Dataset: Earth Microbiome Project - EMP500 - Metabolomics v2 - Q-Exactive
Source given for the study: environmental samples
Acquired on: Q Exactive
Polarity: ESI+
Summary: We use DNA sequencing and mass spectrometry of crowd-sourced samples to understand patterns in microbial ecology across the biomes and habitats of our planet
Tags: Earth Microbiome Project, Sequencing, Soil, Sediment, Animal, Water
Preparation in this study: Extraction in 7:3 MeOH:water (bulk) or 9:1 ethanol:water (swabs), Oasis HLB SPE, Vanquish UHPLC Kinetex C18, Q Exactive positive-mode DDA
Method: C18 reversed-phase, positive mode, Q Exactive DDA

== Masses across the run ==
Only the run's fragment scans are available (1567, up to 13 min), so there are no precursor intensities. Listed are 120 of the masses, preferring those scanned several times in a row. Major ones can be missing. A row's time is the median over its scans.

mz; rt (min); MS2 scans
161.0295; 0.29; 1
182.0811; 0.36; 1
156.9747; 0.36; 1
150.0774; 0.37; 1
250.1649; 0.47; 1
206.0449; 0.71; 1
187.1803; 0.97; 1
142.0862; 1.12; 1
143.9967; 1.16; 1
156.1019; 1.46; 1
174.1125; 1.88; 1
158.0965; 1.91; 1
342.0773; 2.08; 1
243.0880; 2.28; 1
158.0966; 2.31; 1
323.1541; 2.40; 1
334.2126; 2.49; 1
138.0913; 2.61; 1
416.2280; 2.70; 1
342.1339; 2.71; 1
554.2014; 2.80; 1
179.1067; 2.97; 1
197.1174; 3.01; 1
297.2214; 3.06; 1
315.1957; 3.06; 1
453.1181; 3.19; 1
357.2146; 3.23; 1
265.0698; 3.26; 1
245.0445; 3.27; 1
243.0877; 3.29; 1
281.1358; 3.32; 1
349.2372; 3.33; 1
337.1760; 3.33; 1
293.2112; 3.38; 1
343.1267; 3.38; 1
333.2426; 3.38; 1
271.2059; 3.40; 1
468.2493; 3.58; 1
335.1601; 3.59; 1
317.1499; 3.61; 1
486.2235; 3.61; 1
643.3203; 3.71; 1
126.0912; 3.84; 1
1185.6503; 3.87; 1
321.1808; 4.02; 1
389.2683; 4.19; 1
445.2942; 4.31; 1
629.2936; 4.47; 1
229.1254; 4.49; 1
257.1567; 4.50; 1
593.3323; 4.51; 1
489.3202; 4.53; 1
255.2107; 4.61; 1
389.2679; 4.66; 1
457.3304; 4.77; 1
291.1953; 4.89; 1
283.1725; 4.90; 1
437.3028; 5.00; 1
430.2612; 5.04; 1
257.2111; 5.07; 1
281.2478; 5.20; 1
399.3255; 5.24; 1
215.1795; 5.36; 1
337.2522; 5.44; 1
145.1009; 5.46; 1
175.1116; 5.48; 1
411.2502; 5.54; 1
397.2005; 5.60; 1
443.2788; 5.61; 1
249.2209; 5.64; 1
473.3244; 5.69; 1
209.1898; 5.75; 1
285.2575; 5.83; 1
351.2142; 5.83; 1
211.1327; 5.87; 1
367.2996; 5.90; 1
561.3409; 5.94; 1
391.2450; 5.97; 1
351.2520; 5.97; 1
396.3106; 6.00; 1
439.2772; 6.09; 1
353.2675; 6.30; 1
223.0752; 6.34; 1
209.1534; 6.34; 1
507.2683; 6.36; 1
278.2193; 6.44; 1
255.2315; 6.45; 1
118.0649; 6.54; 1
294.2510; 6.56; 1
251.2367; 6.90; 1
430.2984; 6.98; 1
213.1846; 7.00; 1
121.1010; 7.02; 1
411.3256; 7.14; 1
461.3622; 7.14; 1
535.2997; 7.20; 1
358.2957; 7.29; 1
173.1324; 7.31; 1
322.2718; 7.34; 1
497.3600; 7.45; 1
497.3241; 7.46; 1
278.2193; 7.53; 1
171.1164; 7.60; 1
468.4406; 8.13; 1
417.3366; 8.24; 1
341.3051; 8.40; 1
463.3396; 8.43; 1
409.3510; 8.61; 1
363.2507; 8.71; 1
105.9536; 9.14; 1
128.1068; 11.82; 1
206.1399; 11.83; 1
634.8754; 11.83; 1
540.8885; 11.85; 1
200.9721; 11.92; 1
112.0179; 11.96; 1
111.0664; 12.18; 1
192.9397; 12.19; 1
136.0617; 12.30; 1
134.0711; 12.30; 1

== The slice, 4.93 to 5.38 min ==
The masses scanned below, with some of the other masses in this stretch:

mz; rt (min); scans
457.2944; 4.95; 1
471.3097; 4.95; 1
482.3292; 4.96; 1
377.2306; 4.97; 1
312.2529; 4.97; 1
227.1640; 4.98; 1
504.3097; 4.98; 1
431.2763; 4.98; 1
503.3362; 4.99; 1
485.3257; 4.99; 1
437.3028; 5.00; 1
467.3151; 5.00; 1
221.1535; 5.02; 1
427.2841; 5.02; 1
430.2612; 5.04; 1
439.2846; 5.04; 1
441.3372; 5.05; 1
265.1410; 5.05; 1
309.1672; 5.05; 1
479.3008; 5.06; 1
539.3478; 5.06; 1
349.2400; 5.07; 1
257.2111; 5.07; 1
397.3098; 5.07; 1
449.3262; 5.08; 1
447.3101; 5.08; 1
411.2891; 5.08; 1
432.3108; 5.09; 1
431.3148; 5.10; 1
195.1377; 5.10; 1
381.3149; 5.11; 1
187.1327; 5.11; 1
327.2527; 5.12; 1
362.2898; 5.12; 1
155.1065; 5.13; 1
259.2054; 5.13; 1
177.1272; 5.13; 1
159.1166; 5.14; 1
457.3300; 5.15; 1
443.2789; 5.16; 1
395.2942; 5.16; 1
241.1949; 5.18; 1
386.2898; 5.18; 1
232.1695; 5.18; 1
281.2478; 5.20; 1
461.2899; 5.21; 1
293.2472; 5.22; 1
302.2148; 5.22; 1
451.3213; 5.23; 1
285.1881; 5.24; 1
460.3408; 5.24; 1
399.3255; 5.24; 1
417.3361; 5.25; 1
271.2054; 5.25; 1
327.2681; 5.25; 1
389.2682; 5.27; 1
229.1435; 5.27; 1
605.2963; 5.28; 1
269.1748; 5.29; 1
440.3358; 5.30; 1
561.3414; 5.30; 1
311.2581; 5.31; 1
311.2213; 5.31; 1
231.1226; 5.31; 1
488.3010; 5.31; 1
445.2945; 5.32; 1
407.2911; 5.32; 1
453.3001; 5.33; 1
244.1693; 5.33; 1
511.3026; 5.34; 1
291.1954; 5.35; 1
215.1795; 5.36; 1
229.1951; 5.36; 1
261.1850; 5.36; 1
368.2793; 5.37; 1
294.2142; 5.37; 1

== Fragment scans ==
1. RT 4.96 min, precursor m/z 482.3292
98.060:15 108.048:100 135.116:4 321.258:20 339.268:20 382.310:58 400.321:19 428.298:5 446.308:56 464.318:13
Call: C27H48NO4S+; most likely C27H47NO4S as [M+H]+. No structure assigned. (p = 0.94).
Annotated peaks:
- 98.060: C5H8NO+
- 108.048: C3H10NOS+
- 321.258: C24H33+
- 339.268: C24H35O+
- 382.310: C26H40NO+
- 400.321: C26H42NO2+
- 428.298: C27H42NOS+ loss of 3 H2O
- 446.308: C27H44NO2S+ loss of 2 H2O
- 464.318: C27H46NO3S+ loss of H2O
Candidates for C27H47NO4S [M+H]+, with the chance of each:
- CC(CCC(=O)NCCS(C)=O)C1CCC2C3C(O)CC4CC(O)CCC4(C)C3CCC12C 0.27
- CC(CCC(=O)NCCS(C)=O)C1CCC2C3CCC4CC(O)CCC4(C)C3CC(O)C12C 0.11
- CC(CCC(=O)NCCS(C)=O)C1CCC2C3CC(O)C4CC(O)CCC4(C)C3CCC12C (in silico) 0.06
- none of these 0.56

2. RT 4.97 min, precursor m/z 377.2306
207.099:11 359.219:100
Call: Mass differences fit H2O to 359.219. Tentative formulas, best first: C20H34NaO5+, score 0.20.

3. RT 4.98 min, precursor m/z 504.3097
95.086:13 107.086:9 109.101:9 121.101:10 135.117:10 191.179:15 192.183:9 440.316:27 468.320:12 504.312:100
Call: Comes out with scan 1, and together they fit one molecule, C27H47NO4S, as [M+H]+ there and [M+Na]+ here. That would make the ion C27H47NNaO4S+.
Annotated peaks:
- 95.086: C7H11+
- 107.086: C8H11+
- 109.101: C8H13+
- 191.179: C14H23+
- 504.312: C27H47NNaO4S+ precursor

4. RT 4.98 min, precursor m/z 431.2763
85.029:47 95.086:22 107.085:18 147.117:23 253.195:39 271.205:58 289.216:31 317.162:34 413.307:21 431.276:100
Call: Best ion formula, uncertain: C24H40NaO5+. (p = 0.52).
Annotated peaks:
- 85.029: C4H5O2+
- 95.086: C7H11+
- 107.085: C8H11+
- 147.117: C11H15+
- 271.205: C19H27O+
- 289.216: C19H29O2+ loss of C5H11NaO3
- 431.276: C24H40NaO5+ precursor

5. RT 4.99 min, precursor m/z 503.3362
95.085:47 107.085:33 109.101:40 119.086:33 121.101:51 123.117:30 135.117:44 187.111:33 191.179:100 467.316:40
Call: Level 3: related to the [M+H]+ ion of Platanic acid, CC(=O)C1CCC2(C(=O)O)CCC3(C)C(CCC4C5(C)CCC(O)C(C)(C)C5CCC43C)C12, with +CO2 (+43.9898 Da). So [M+H]+ of C30H46O6. The formula is firmer than the structure.
Annotated peaks:
- 95.085: C7H11+
- 107.085: C8H11+
- 109.101: C8H13+
- 119.086: C9H11+
- 123.117: C9H15+
- 191.179: C14H23+
- 467.316: C30H43O4+ loss of 2 H2O

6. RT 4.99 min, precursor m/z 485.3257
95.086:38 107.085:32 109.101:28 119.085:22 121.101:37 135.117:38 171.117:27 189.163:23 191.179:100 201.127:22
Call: Elutes with scan 5, and together they fit one molecule, C30H46O6, as [M+H]+ there and [M+H-H2O]+ here. The ion is then C30H45O5+.
Annotated peaks:
- 95.086: C7H11+
- 107.085: C8H11+
- 109.101: C8H13+
- 119.085: C9H11+
- 171.117: C13H15+
- 189.163: C14H21+
- 191.179: C14H23+
- 201.127: C14H17O+

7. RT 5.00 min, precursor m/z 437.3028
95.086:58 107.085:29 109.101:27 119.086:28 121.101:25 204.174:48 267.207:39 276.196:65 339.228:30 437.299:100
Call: Small ions: 119.086 C9H11+, 109.101 C8H13+, 107.085 C8H11+, 95.086 C7H11+.

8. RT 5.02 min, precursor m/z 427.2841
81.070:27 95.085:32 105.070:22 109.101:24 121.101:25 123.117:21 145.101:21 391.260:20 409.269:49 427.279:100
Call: Small ions: 145.101 C11H13+, 123.117 C9H15+, 109.101 C8H13+, 105.070 C8H9+, 95.085 C7H11+, 81.070 C6H9+.

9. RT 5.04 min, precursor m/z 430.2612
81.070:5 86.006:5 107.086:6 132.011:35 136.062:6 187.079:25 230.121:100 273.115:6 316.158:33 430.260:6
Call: Tentative formulas, best first: C22H40NO5S+, score 0.82. The first would be C22H39NO5S as [M+H]+. Assuming C22H40NO5S+: assigned product ions: 316.158 C15H26NO4S+, 273.115 C13H21O4S+, 230.121 C11H20NO2S+, 187.079 C9H15O2S+, 132.011 C4H6NO2S+, 107.086 C8H11+, 86.006 C3H4NS+, 81.070 C6H9+.

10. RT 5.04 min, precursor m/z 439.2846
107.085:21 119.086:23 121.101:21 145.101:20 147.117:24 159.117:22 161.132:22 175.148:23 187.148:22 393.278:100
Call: C28H39O4+; most likely C28H38O4 as [M+H]+. No structure assigned. (p = 0.86).
Annotated peaks:
- 107.085: C8H11+
- 119.086: C9H11+
- 145.101: C11H13+
- 147.117: C11H15+
- 159.117: C12H15+
- 161.132: C12H17+
- 175.148: C13H19+
- 187.148: C14H19+
- 393.278: C27H37O2+ loss of CH2O2

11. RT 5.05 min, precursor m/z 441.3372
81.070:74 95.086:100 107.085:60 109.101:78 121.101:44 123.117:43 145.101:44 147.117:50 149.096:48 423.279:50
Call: Ion formula C29H45O3+; adduct and structure open. A better scan would help confirm this. (p = 0.94).
Annotated peaks:
- 81.070: C6H9+
- 95.086: C7H11+
- 107.085: C8H11+
- 109.101: C8H13+
- 123.117: C9H15+
- 145.101: C11H13+
- 147.117: C11H15+
- 149.096: C10H13O+

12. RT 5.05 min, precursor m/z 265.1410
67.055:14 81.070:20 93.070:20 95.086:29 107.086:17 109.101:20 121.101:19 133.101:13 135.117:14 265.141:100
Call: C13H22NaO4+; most likely C13H22O4 as [M+Na]+. No structure assigned. (p = 0.75).
Annotated peaks:
- 67.055: C5H7+ loss of C8H15NaO4
- 81.070: C6H9+ loss of C7H13NaO4
- 93.070: C7H9+ loss of C6H13NaO4
- 95.086: C7H11+ loss of C6H11NaO4
- 107.086: C8H11+ loss of C5H11NaO4
- 109.101: C8H13+ loss of C5H9NaO4
- 133.101: C10H13+
- 265.141: C13H22NaO4+ precursor

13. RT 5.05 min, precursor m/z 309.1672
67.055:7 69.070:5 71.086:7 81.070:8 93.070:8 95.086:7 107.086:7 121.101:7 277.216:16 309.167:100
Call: Best ion formula, uncertain: C15H26NaO5+. This ion alone may not settle the call. (p = 0.85).
Annotated peaks:
- 67.055: C5H7+
- 69.070: C5H9+
- 71.086: C5H11+
- 81.070: C6H9+
- 93.070: C7H9+
- 95.086: C7H11+
- 107.086: C8H11+
- 309.167: C15H26NaO5+ precursor

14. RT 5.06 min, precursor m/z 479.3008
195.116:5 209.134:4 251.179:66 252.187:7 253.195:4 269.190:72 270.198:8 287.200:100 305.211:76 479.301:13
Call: C27H43O7+; most likely C27H42O7 as [M+H]+. No structure assigned. (p = 0.95).
Annotated peaks:
- 195.116: C15H15+
- 251.179: C19H23+
- 253.195: C19H25+
- 269.190: C19H25O+
- 287.200: C19H27O2+ loss of C8H16O5
- 305.211: C19H29O3+ loss of C8H14O4
- 479.301: C27H43O7+ precursor

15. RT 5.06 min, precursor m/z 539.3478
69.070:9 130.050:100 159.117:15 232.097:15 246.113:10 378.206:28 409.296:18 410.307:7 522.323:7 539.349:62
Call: Ion formula C32H47N2O5+; adduct and structure open. (p = 0.93).
Annotated peaks:
- 69.070: C5H9+
- 130.050: C5H8NO3+
- 159.117: C12H15+
- 232.097: C13H14NO3+
- 246.113: C14H16NO3+
- 378.206: C24H28NO3+ loss of C8H19NO2
- 409.296: C24H41O5+ loss of C8H6N2
- 539.349: C32H47N2O5+ precursor

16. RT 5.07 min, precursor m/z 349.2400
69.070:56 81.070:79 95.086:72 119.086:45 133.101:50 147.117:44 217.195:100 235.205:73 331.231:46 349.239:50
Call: Tentative formulas, best first: C18H37O4S+, score 0.87. The first would be C18H36O4S as [M+H]+. Assuming C18H37O4S+: fragment formulas: 331.231 C18H35O3S+, 235.205 C16H27O+, 217.195 C16H25+, 147.117 C11H15+, 133.101 C10H13+, 119.086 C9H11+, 95.086 C7H11+, 81.070 C6H9+, 69.070 C5H9+.

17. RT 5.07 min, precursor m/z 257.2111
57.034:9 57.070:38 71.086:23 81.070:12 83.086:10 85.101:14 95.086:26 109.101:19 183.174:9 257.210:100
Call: Ion formula C15H29O3+; adduct and structure open. (p = 1.00).
Annotated peaks:
- 57.034: C3H5O+
- 57.070: C4H9+
- 71.086: C5H11+ loss of C10H18O3
- 81.070: C6H9+ loss of C9H20O3
- 83.086: C6H11+ loss of C9H18O3
- 85.101: C6H13+ loss of C9H16O3
- 95.086: C7H11+ loss of C8H18O3
- 109.101: C8H13+ loss of C7H16O3
- 183.174: C12H23O+ loss of C3H6O2
- 257.210: C15H29O3+ precursor

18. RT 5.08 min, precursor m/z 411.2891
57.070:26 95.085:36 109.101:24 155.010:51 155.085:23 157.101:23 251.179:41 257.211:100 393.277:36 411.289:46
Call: Ion formula C27H39O3+; adduct and structure open. A better scan would help confirm this. (p = 0.97).
Annotated peaks:
- 57.070: C4H9+
- 95.085: C7H11+
- 109.101: C8H13+
- 155.085: C12H11+
- 157.101: C12H13+
- 251.179: C19H23+ loss of C8H16O3
- 257.211: C15H29O3+ loss of C12H10
- 411.289: C27H39O3+ precursor

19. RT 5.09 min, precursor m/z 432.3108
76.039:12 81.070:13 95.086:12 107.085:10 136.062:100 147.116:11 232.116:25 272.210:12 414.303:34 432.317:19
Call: Ion formula C26H42NO4+; adduct and structure open.

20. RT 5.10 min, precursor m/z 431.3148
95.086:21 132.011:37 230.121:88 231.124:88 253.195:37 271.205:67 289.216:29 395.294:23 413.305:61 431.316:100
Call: Ion formula C27H43O4+; adduct and structure open. A better scan would help confirm this. (p = 0.97).
Annotated peaks:
- 95.086: C7H11+
- 253.195: C19H25+ loss of C8H18O4
- 271.205: C19H27O+ loss of C8H16O3
- 289.216: C19H29O2+ loss of C8H14O2
- 395.294: C27H39O2+ loss of 2 H2O
- 413.305: C27H41O3+ loss of H2O
- 431.316: C27H43O4+ precursor

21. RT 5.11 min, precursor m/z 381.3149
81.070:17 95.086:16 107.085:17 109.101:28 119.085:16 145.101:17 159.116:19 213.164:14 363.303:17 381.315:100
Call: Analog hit: 7alpha-Hydroxycholesterol | CC(C)CCCC(C)C1CCC2C3C(O)C=C4CC(O)CCC4(C)C3CCC12C | [M+H-H2O]+ | delta -4.0313 | -H4. Ion formula C27H41O+. The link is tentative.
Annotated peaks:
- 81.070: C6H9+
- 95.086: C7H11+
- 107.085: C8H11+
- 109.101: C8H13+
- 119.085: C9H11+
- 145.101: C11H13+
- 159.116: C12H15+
- 213.164: C16H21+ loss of C11H20O
- 381.315: C27H41O+ precursor

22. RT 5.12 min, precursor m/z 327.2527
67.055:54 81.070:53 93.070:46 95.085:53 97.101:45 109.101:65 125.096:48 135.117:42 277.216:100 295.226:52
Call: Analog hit: FA 18:1;O methyl ester | [M+H-H2O]+ | delta +31.9898 | +O2. That gives C19H35O4+. Likely change: two more oxygens. Treat the relationship as a lead only.
Annotated peaks:
- 67.055: C5H7+
- 81.070: C6H9+
- 93.070: C7H9+
- 95.085: C7H11+
- 97.101: C7H13+
- 109.101: C8H13+
- 125.096: C8H13O+
- 277.216: C18H29O2+
- 295.226: C18H31O3+ loss of CH4O

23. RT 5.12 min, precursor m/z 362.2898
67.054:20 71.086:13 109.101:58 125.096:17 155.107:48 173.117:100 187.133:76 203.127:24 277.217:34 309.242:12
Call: C19H40NO5+; most likely C19H36O5 as [M+NH4]+. No structure assigned. (p = 0.96). Class: Fatty Acyls.
Annotated peaks:
- 67.054: C5H7+
- 71.086: C5H11+
- 109.101: C8H13+
- 125.096: C8H13O+
- 155.107: C9H15O2+
- 173.117: C9H17O3+ loss of C10H23NO2
- 187.133: C10H19O3+ loss of C9H21NO2
- 203.127: C10H19O4+ loss of C9H21NO
- 277.217: C18H29O2+
- 309.242: C19H33O3+ loss of 2 H2O + NH3

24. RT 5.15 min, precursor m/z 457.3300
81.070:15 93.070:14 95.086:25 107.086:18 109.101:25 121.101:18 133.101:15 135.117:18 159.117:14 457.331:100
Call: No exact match. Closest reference: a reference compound, CC(=CCCC(C)C1CCC2(C)C3=CCC4C(C)(C)C(=O)CCC4(C)C3CCC12C)C(=O)O ([M+H]+ 455.3520), shifted by +1.9793 (+O -CH2). Formula C29H44O4, [M+H]+. The scaffold is a hypothesis.
Annotated peaks:
- 81.070: C6H9+
- 93.070: C7H9+
- 95.086: C7H11+
- 107.086: C8H11+
- 109.101: C8H13+
- 133.101: C10H13+
- 159.117: C12H15+
- 457.331: C29H45O4+ precursor

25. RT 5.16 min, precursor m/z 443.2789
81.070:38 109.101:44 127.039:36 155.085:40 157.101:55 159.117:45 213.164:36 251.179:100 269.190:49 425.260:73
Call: Best ion formula, uncertain: C27H39O5+. (p = 0.84).
Annotated peaks:
- 81.070: C6H9+
- 109.101: C8H13+
- 127.039: C6H7O3+
- 155.085: C12H11+
- 157.101: C12H13+
- 159.117: C12H15+
- 213.164: C16H21+
- 251.179: C19H23+ loss of C8H16O5
- 269.190: C19H25O+ loss of C8H14O4

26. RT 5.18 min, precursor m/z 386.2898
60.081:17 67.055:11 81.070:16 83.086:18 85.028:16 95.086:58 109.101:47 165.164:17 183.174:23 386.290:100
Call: Ion formula C21H40NO5+; adduct and structure open. (p = 1.00).
Annotated peaks:
- 60.081: C3H10N+
- 67.055: C5H7+
- 81.070: C6H9+
- 83.086: C6H11+
- 85.028: C4H5O2+
- 95.086: C7H11+
- 109.101: C8H13+
- 165.164: C12H21+
- 183.174: C12H23O+
- 386.290: C21H40NO5+ precursor

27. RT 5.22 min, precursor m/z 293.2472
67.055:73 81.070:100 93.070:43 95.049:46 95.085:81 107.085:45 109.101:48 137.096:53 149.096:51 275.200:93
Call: A weak lead: FA 18:3 methyl ester, C19H32O2, [M+H]+. (p = 0.56).
Annotated peaks:
- 67.055: C5H7+
- 81.070: C6H9+
- 93.070: C7H9+
- 95.049: C6H7O+ loss of C13H26O
- 95.085: C7H11+ loss of C12H22O2
- 107.085: C8H11+ loss of C11H22O2
- 109.101: C8H13+ loss of C11H20O2
- 137.096: C9H13O+ loss of C10H20O
- 149.096: C10H13O+ loss of C9H20O

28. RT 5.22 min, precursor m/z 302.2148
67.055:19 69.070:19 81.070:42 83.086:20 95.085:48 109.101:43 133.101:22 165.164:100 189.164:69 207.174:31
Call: Best ion formula, uncertain: C16H32NO2S+. (p = 0.81).
Annotated peaks:
- 67.055: C5H7+
- 69.070: C5H9+
- 81.070: C6H9+
- 83.086: C6H11+
- 95.085: C7H11+
- 109.101: C8H13+ loss of C8H19NO2S
- 133.101: C10H13+
- 165.164: C12H21+ loss of C4H11NO2S
- 189.164: C14H21+
- 207.174: C14H23O+

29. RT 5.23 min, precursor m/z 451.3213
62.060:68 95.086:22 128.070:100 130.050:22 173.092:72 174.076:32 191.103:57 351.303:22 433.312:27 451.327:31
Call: Ion formula C30H43O3+; adduct and structure open. A better scan would help confirm this. Much of the strong signal is not assigned to this ion.

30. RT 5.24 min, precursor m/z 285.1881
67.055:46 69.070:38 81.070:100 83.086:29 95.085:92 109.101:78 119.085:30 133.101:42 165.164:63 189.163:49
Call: Small ions: 165.164 C12H21+, 109.101 C8H13+, 95.085 C7H11+, 83.086 C6H11+, 81.070 C6H9+, 69.070 C5H9+, 67.055 C5H7+. Tentative formulas, best first: C16H29O2S+, score 0.37.

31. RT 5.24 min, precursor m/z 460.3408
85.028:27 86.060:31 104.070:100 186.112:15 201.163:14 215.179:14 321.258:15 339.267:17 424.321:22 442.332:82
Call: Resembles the [M+H-H2O]+ spectrum of Ser-CDCA (CC(CCC(=O)NC(CO)C(=O)O)C1CCC2C3C(O)CC4CC(O)CCC4(C)C3CCC12C, m/z 462.3214); the precursor differs by +CH2 -O. Ion formula C28H46NO4+. The formula is firmer than the structure.
Annotated peaks:
- 86.060: C4H8NO+
- 104.070: C4H10NO2+
- 186.112: C9H16NO3+
- 201.163: C15H21+
- 215.179: C16H23+
- 339.267: C24H35O+ loss of C4H11NO3
- 424.321: C28H42NO2+ loss of 2 H2O
- 442.332: C28H44NO3+ loss of H2O

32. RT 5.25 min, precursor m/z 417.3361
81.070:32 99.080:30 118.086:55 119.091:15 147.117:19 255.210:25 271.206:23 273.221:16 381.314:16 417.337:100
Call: Ion formula C27H45O3+; adduct and structure open. (p = 1.00).
Annotated peaks:
- 81.070: C6H9+
- 99.080: C6H11O+
- 147.117: C11H15+
- 255.210: C19H27+ loss of C8H18O3
- 271.206: C19H27O+ loss of C8H18O2
- 273.221: C19H29O+ loss of C8H16O2
- 381.314: C27H41O+ loss of 2 H2O
- 417.337: C27H45O3+ precursor

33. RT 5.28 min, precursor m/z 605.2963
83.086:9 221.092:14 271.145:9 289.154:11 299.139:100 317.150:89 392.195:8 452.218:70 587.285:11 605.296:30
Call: C33H41N4O7+; most likely C33H40N4O7 as [M+H]+. No structure assigned. (p = 0.94).
Annotated peaks:
- 83.086: C6H11+
- 221.092: C11H13N2O3+
- 271.145: C16H19N2O2+
- 289.154: C16H21N2O3+
- 299.139: C17H19N2O3+
- 317.150: C17H21N2O4+
- 452.218: C25H30N3O5+ loss of C8H11NO2
- 587.285: C33H39N4O6+ loss of H2O
- 605.296: C33H41N4O7+ precursor
Candidates for C33H40N4O7 [M+H]+, with the chance of each:
- Phycoviolobilin, CCC1=C(C)C(=CC2=NC(=Cc3[nH]c(CC4NC(=O)C(C)=C4C(C)O)c(C)c3CCC(=O)O)C(CCC(=O)O)=C2C)NC1=O 0.06
- C=CC1=C(C)C(Cc2[nH]c(Cc3[nH]c(C=C4NC(=O)C(C)C4C=CO)c(C)c3CCC(=O)O)c(CCC(=O)O)c2C)NC1=O 0.05
- none of these 0.89

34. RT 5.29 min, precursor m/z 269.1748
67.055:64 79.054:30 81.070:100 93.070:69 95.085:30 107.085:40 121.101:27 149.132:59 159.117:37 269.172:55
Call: Tentative formulas, best first: C15H25O4+, score 0.90. The first would be C15H24O4 as [M+H]+. Assuming C15H25O4+: fragments: 159.117 C12H15+, 149.132 C11H17+, 107.085 C8H11+, 95.085 C7H11+, 93.070 C7H9+, 81.070 C6H9+, 79.054 C6H7+, 67.055 C5H7+.

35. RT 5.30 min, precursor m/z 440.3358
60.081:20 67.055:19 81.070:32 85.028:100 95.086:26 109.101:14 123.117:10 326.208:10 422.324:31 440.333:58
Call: Fragments are those of a acylcarnitine. Mass fits CAR 18:2;O, C25H45NO5, as [M+H]+. The places of the oxygens and of any double bond are not determined.
Annotated peaks:
- 60.081: C3H10N+
- 67.055: C5H7+
- 81.070: C6H9+
- 85.028: C4H5O2+
- 95.086: C7H11+
- 109.101: C8H13+
- 123.117: C9H15+
- 326.208: C18H30O5+•
- 440.333: C25H46NO5+ precursor

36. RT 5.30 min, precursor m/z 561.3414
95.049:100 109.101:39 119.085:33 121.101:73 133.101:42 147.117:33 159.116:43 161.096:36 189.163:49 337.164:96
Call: Ion formula C32H49O8+; adduct and structure open. (p = 1.00).
Annotated peaks:
- 95.049: C6H7O+
- 109.101: C8H13+
- 119.085: C9H11+
- 133.101: C10H13+
- 147.117: C11H15+
- 159.116: C12H15+
- 161.096: C11H13O+
- 189.163: C14H21+
- 337.164: C18H25O6+

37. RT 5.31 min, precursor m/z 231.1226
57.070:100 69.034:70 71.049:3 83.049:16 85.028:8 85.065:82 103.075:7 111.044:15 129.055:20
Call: [M+H]+ of C11H18O5; best candidate, uncertain: CC(C)CC(=O)OC1COC2C(O)COC12. (p = 0.58).
Annotated peaks:
- 57.070: C4H9+ loss of C7H10O5
- 69.034: C4H5O+ loss of C7H14O4
- 83.049: C5H7O+ loss of C6H12O4
- 85.028: C4H5O2+ loss of C7H14O3
- 85.065: C5H9O+ loss of C6H10O4
- 103.075: C5H11O2+ loss of C6H8O3
- 111.044: C6H7O2+ loss of C5H12O3
- 129.055: C6H9O3+ loss of C5H10O2
Candidates for C11H18O5 [M+H]+, with the chance of each:
- CC(C)CC(=O)OC1COC2C(O)COC12 0.58
- CCC(C)C(=O)OC1COC2C(O)COC12 0.06
- none of these 0.36

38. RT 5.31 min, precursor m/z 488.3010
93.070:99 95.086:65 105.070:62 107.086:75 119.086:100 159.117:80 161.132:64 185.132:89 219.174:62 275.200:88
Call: Best ion formula, uncertain: C28H42NO6+. This ion alone may not settle the call. (p = 0.69).
Annotated peaks:
- 93.070: C7H9+
- 95.086: C7H11+
- 105.070: C8H9+
- 107.086: C8H11+
- 119.086: C9H11+
- 159.117: C12H15+
- 161.132: C12H17+
- 185.132: C14H17+
- 219.174: C15H23O+
- 275.200: C18H27O2+

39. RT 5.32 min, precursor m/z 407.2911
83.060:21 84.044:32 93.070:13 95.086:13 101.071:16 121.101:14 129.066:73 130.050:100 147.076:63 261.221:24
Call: FA 18:3 amide of glutamine, C23H38N2O4, [M+H]+ (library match). Double-bond position and branching are not determined.
Annotated peaks:
- 83.060: C4H7N2+
- 84.044: C4H6NO+
- 93.070: C7H9+
- 95.086: C7H11+
- 101.071: C4H9N2O+
- 129.066: C5H9N2O2+
- 130.050: C5H8NO3+
- 147.076: C5H11N2O3+
- 261.221: C18H29O+ loss of C5H10N2O3

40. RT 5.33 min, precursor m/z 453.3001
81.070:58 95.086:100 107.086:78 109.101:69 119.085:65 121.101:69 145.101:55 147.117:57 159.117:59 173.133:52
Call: Best ion formula, uncertain: C29H41O4+. (p = 0.54).
Annotated peaks:
- 81.070: C6H9+
- 95.086: C7H11+
- 107.086: C8H11+
- 109.101: C8H13+
- 119.085: C9H11+
- 145.101: C11H13+
- 147.117: C11H15+
- 159.117: C12H15+
- 173.133: C13H17+

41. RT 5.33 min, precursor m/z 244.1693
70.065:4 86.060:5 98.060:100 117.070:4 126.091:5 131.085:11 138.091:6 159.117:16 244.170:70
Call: Best ion formula, uncertain: C16H22NO+. (p = 0.88).
Annotated peaks:
- 70.065: C4H8N+ loss of C12H14O
- 86.060: C4H8NO+ loss of C12H14
- 98.060: C5H8NO+ loss of C11H14
- 126.091: C7H12NO+ loss of C9H10
- 131.085: C10H11+ loss of C6H11NO
- 138.091: C8H12NO+ loss of C8H10
- 159.117: C12H15+ loss of C4H7NO
- 244.170: C16H22NO+ precursor

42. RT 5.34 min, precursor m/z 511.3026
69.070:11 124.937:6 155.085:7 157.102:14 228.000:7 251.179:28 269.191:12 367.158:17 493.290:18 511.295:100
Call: Small ions: 157.102 C12H13+, 155.085 C12H11+, 69.070 C5H9+.

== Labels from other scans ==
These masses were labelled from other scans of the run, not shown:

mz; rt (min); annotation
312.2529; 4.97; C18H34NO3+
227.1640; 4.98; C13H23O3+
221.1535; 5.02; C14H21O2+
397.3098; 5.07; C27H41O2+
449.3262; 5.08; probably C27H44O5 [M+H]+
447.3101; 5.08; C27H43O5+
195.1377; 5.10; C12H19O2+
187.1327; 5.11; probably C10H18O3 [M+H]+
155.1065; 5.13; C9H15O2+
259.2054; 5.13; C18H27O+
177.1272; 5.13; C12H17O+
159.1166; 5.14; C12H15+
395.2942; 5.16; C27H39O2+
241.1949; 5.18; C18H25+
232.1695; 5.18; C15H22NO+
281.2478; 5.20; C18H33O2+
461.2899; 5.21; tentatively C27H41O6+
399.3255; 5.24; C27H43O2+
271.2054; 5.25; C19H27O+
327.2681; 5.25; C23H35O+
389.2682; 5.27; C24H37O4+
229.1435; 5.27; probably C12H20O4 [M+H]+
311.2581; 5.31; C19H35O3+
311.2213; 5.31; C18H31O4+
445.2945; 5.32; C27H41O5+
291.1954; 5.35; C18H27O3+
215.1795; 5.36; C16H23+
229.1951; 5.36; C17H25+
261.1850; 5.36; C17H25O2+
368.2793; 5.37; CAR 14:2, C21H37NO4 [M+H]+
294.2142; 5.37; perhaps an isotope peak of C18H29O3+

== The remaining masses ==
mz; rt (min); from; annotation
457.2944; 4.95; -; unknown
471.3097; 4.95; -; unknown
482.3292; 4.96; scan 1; probably C27H47NO4S [M+H]+
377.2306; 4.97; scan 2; unknown
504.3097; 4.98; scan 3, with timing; probably [M+Na]+ of the molecule that gives 482.3292 (C27H47NO4S)
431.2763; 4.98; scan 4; tentatively C24H40NaO5+
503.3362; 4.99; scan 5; probably C30H46O6 [M+H]+
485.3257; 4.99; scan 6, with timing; probably [M+H-H2O]+ of the molecule that gives 503.3362 (C30H46O6)
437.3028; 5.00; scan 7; unknown
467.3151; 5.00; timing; probably [M+H-2H2O]+ of the molecule that gives 503.3362 (C30H46O6)
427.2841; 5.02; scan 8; unknown
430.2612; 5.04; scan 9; unknown
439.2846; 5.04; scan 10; probably C28H38O4 [M+H]+
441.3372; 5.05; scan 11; probably C29H45O3+
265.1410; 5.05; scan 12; probably C13H22O4 [M+Na]+
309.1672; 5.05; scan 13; tentatively C15H26NaO5+
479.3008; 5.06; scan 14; probably C27H42O7 [M+H]+
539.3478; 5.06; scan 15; C32H47N2O5+
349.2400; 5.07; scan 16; unknown
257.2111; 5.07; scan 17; C15H29O3+
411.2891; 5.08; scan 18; probably C27H39O3+
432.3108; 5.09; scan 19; probably C26H42NO4+
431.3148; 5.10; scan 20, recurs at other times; probably C27H43O4+ (perhaps background, or a peak's tail)
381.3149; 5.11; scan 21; C27H41O+
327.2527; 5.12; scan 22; C19H35O4+
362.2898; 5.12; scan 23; probably C19H36O5 [M+NH4]+
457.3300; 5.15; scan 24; probably C29H44O4 [M+H]+
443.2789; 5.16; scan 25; tentatively C27H39O5+
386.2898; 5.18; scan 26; C21H40NO5+
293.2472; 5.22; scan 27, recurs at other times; tentatively FA 18:3 methyl ester, C19H32O2 [M+H]+ (perhaps background, or a peak's tail)
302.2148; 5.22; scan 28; tentatively C16H32NO2S+
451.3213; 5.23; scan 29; probably C30H43O3+ (the spectrum may be mixed)
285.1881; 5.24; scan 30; unknown
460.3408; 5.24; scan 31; C28H46NO4+
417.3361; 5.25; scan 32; C27H45O3+
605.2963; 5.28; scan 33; probably C33H40N4O7 [M+H]+
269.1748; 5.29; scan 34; unknown
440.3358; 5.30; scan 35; CAR 18:2;O, C25H45NO5 [M+H]+
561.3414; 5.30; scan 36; C32H49O8+
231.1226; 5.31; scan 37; tentatively CC(C)CC(=O)OC1COC2C(O)COC12, C11H18O5 [M+H]+
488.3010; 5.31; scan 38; tentatively C28H42NO6+
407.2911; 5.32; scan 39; putatively FA 18:3 amide of glutamine, C23H38N2O4 [M+H]+
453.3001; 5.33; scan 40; tentatively C29H41O4+
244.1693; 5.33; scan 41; tentatively C16H22NO+
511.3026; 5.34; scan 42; unknown

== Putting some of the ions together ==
- At 4.96 min, 2 masses probably come from one molecule, C27H47NO4S: 482.3292 [M+H]+ and 504.3097 [M+Na]+.
- At 4.99 min, 3 masses probably come from one molecule, C30H46O6: 503.3362 [M+H]+, 485.3257 [M+H-H2O]+ and 467.3151 [M+H-2H2O]+.